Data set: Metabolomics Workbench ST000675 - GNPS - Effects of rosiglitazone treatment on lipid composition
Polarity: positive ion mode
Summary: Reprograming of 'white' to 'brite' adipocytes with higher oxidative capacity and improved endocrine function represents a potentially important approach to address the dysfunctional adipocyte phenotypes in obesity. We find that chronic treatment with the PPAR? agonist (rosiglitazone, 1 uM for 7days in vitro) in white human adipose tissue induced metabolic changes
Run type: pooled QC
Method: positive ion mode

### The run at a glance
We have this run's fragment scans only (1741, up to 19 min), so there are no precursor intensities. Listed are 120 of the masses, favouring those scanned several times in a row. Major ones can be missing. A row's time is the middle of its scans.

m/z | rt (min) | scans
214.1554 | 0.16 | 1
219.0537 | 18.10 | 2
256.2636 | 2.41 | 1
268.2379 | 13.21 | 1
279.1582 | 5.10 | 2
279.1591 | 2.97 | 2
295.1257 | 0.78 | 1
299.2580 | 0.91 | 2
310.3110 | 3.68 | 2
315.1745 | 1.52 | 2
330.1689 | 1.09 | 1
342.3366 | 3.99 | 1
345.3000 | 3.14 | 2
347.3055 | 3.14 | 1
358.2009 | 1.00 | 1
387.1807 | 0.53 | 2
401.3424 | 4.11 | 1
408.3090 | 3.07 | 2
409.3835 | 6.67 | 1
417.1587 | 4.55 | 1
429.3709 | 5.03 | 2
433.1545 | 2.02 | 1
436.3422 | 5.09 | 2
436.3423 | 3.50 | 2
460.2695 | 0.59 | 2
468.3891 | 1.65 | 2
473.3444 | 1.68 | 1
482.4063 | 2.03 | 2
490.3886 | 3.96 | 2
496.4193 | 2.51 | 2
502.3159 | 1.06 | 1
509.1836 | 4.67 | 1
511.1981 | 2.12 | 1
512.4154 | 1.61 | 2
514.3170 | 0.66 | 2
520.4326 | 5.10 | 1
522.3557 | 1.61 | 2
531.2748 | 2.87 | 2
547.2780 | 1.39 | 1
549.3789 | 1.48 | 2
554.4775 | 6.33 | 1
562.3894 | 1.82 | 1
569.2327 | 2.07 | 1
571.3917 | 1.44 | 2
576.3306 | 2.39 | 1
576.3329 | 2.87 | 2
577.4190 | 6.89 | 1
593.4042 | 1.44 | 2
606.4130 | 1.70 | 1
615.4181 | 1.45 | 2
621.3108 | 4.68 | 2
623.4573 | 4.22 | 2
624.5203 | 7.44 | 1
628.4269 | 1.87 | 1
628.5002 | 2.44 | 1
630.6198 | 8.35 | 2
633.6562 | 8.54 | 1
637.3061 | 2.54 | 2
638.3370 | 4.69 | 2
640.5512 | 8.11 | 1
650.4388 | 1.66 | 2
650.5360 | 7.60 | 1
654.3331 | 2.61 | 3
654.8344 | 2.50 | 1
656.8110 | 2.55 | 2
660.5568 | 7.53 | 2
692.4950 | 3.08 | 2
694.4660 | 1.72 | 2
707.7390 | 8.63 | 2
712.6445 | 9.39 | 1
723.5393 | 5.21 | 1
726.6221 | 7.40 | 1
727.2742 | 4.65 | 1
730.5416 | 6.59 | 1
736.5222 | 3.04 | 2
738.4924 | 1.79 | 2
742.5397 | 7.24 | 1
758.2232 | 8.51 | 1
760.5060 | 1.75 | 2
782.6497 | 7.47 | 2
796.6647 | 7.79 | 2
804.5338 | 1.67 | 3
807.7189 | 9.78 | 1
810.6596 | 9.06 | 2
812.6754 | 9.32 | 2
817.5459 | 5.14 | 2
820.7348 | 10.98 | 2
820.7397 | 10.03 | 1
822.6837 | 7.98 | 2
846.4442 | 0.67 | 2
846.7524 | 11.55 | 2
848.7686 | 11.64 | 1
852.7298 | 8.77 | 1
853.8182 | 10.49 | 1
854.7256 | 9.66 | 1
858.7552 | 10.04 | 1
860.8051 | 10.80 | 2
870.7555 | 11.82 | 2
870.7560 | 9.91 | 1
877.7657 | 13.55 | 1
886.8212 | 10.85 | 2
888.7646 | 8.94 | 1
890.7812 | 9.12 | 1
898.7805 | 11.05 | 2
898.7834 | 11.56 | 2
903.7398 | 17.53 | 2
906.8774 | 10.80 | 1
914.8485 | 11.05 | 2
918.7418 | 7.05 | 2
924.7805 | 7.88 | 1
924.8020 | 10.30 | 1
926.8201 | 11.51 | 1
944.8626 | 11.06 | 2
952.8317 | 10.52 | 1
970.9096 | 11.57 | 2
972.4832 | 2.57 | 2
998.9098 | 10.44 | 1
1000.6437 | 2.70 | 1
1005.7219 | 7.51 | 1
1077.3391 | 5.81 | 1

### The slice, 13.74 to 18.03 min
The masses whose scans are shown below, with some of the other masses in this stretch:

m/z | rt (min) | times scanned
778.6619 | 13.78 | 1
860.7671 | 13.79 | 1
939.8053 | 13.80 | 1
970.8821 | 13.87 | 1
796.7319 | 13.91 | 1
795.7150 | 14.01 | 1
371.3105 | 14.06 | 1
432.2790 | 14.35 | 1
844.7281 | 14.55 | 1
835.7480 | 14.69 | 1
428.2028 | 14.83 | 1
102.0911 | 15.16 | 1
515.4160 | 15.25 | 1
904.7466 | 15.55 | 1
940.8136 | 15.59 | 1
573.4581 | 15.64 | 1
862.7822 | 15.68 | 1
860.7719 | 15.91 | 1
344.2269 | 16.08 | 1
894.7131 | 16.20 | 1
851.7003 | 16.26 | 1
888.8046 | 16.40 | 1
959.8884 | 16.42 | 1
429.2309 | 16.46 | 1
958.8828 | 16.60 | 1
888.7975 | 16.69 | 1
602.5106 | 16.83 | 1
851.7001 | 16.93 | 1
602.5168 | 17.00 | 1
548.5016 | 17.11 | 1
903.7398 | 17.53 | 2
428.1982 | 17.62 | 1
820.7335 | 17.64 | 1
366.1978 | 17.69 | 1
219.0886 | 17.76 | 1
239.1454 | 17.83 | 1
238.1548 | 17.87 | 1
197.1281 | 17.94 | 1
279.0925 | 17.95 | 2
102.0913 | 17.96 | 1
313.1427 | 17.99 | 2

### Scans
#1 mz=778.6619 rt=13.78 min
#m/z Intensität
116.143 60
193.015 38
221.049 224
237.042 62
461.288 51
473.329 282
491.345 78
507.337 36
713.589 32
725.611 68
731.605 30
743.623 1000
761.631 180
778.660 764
Losses from the precursor: H2O + NH3 to 743.623. Small ions: 116.143 C7H18N+.

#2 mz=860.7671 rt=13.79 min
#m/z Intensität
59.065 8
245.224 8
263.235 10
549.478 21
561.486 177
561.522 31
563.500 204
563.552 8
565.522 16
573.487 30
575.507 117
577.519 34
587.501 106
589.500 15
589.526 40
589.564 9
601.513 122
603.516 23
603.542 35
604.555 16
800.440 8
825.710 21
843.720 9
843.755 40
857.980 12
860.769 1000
[M+NH4]+ of TG 51:3, C54H98O6 (rule-based lipid annotation).
Peak formulas, by exact mass:
- 860.769: precursor
- 604.555: C35H74NO6+
- 587.501: C38H67O4+
- 577.519: C37H69O4+
- 575.507: C37H67O4+
- 573.487: C37H65O4+
- 565.522: C36H69O4+
- 561.522: C37H69O3+
- 561.486: C36H65O4+
- 549.478: C34H63NO4+•

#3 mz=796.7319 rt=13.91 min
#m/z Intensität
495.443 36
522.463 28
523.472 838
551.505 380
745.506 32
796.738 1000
C49H98NO6+; most likely C49H94O6 as [M+NH4]+. No structure assigned. Likely class: Glycerolipids.
Peak formulas, by exact mass:
- 796.738: precursor
- 551.505: C35H67O4+
- 523.472: C33H63O4+
- 495.443: C31H59O4+

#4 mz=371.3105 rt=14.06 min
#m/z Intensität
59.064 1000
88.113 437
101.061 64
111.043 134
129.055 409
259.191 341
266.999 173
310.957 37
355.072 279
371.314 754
Small ions: 101.061 C5H9O2+, 88.113 C5H14N+.

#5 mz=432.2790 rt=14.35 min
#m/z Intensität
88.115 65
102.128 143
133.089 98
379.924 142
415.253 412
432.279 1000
Best ion formula, uncertain: C18H42NO10+. The call may need more than this one scan.
Peak formulas, by exact mass:
- 432.279: precursor
- 415.253: C18H39O10+ (loss of NH3)

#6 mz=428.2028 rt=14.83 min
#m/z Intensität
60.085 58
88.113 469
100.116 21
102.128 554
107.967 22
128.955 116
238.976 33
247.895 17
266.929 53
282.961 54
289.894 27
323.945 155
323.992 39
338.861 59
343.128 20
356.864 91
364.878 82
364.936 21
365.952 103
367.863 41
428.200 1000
Small ions: 102.128 C6H16N+, 88.113 C5H14N+.

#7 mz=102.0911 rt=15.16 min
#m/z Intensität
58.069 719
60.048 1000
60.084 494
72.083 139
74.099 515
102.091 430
Best ion formula, uncertain: C5H12NO+.

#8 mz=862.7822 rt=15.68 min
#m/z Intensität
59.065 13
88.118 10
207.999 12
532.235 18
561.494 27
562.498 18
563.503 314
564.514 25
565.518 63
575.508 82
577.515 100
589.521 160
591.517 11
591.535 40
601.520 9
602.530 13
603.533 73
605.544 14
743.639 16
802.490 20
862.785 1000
Lipid: TG 51:2 (C54H100O6, [M+NH4]+).
Peak formulas, by exact mass:
- 862.785: precursor
- 603.533: C39H71O4+
- 591.535: C38H71O4+
- 589.521: C38H69O4+
- 575.508: C37H67O4+
- 565.518: C36H69O4+
- 563.503: C36H67O4+

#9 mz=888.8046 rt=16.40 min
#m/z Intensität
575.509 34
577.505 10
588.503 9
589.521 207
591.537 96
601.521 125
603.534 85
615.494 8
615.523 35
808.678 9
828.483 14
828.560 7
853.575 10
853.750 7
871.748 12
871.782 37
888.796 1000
Level 3: TG 53:3 | C56H102O6 | [M+NH4]+.
Peak formulas, by exact mass:
- 888.796: precursor
- 871.782: C56H103O6+ (loss of NH3)
- 615.523: C39H69NO4+•
- 603.534: C39H71O4+
- 601.521: C39H69O4+
- 591.537: C38H71O4+
- 589.521: C38H69O4+
- 588.503: C37H66NO4+
- 575.509: C37H67O4+

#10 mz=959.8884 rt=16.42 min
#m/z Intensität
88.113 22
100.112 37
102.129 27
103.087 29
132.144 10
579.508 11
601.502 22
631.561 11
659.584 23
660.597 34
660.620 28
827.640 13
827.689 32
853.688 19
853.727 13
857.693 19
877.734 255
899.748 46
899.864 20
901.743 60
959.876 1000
Small ions: 103.087 C4H11N2O+, 100.112 C6H14N+, 88.113 C5H14N+.

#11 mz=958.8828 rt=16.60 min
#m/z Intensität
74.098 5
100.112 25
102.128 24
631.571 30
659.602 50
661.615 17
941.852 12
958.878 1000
Formula only (level 4): ion C61H116NO6+; adduct uncertain.
Peak formulas, by exact mass:
- 958.878: precursor
- 941.852: C61H113O6+ (loss of NH3)
- 661.615: C43H81O4+
- 659.602: C43H79O4+
- 631.571: C41H75O4+
- 102.128: C6H16N+
- 100.112: C6H14N+
- 74.098: C4H12N+

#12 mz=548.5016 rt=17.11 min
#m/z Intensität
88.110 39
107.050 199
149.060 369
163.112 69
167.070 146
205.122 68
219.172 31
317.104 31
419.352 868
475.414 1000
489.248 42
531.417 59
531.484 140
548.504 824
[M+NH4]+ of C35H62O3; probably Irganox 1076, CCCCCCCCCCCCCCCCCCOC(=O)CCc1cc(C(C)(C)C)c(O)c(C(C)(C)C)c1 or a near isomer. Likely class: Fatty Acyls.
Peak formulas, by exact mass:
- 548.504: precursor
- 475.414: C31H55O3+ (loss of C4H11N)
- 419.352: C27H47O3+
- 205.122: C13H17O2+
- 167.070: C9H11O3+
- 163.112: C11H15O+
- 149.060: C9H9O2+
- 107.050: C7H7O+
Chance of each structure for C35H62O3 [M+NH4]+:
- 39% Irganox 1076, CCCCCCCCCCCCCCCCCCOC(=O)CCc1cc(C(C)(C)C)c(O)c(C(C)(C)C)c1
- 3% octadecyl 3-(2,3-ditert-butyl-4-hydroxyphenyl)propanoate, CCCCCCCCCCCCCCCCCCOC(=O)CCc1ccc(O)c(C(C)(C)C)c1C(C)(C)C
- 58% something else

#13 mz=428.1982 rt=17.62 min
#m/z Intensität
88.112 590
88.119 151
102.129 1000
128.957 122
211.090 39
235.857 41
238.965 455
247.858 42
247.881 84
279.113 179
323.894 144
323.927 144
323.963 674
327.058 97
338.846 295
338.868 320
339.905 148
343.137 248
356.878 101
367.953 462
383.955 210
Small ions: 102.129 C6H16N+, 88.112 C5H14N+.

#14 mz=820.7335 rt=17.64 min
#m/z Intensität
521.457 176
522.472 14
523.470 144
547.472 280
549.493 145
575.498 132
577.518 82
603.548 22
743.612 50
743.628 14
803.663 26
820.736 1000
C51H98NO6+; most likely C51H94O6 as [M+NH4]+. No structure assigned.
Peak formulas, by exact mass:
- 820.736: precursor
- 577.518: C37H69O4+
- 547.472: C35H63O4+
- 523.470: C33H63O4+
- 521.457: C33H61O4+

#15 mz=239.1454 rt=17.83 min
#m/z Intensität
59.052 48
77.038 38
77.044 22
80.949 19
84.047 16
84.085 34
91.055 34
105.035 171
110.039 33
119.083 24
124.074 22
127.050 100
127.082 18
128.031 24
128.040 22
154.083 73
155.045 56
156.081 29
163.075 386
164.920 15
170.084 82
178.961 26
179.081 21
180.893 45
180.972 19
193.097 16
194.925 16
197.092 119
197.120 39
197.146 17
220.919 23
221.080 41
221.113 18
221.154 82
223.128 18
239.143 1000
Small ions: 91.055 C7H7+, 77.038 C6H5+.

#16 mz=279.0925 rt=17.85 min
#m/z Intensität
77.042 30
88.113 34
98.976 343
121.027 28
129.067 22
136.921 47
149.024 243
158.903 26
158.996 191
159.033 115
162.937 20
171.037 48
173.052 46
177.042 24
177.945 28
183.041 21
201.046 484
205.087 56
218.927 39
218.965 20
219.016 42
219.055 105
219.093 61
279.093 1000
Triphenylphosphine oxide, O=P(c1ccccc1)(c1ccccc1)c1ccccc1 or a close isomer (C18H15OP, [M+H]+).

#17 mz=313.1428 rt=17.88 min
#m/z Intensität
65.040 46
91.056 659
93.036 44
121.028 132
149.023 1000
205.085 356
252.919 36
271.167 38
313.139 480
[M+H]+ of C19H20O4; probably Benzyl butyl phthalate, CCCCOC(=O)c1ccccc1C(=O)OCc1ccccc1 or a near isomer. This scan alone may not settle the call.
Peak formulas, by exact mass:
- 149.023: C8H5O3+
- 121.028: C7H5O2+
- 65.040: C5H5+

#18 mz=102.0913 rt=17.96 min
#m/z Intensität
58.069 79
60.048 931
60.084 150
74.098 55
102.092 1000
Best ion formula, uncertain: C5H12NO+.

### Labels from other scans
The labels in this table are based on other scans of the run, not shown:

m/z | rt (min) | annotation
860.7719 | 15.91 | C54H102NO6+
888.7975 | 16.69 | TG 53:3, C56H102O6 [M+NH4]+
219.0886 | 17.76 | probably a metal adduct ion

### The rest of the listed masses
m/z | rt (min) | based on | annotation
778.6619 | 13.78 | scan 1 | unassigned
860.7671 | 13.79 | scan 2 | TG 51:3, C54H98O6 [M+NH4]+
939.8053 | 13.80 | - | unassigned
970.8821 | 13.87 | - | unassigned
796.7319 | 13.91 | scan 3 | probably C49H94O6 [M+NH4]+
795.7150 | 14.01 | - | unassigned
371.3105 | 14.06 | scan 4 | unassigned
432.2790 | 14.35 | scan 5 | tentatively C18H42NO10+
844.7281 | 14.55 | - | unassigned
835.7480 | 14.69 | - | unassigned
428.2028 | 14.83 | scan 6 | unassigned
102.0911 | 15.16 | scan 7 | tentatively C5H12NO+
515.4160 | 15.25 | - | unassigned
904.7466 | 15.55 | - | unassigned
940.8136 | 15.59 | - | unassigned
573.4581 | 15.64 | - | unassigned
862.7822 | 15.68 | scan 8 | TG 51:2, C54H100O6 [M+NH4]+
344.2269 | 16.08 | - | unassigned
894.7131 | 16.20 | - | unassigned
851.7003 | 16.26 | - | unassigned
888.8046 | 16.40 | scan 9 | TG 53:3, C56H102O6 [M+NH4]+
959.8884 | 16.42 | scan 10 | unassigned
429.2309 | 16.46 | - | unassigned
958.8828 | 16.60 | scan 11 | C61H116NO6+
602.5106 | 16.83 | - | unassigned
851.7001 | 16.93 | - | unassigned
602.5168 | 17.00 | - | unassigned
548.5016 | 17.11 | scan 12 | likely Irganox 1076 or an isomer, C35H62O3 [M+NH4]+, usually a lab contaminant
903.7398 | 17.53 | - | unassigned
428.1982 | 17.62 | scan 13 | unassigned
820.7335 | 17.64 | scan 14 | probably C51H94O6 [M+NH4]+
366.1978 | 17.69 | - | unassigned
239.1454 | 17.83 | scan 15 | unassigned
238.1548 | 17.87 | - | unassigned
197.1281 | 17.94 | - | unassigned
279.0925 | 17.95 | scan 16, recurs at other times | likely Triphenylphosphine oxide or an isomer, C18H15OP [M+H]+, usually a lab contaminant (perhaps background, or a peak's tail)
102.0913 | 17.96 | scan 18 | tentatively C5H12NO+
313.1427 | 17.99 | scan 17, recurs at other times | likely Benzyl butyl phthalate or an isomer, C19H20O4 [M+H]+, usually a lab contaminant (perhaps background, or a peak's tail)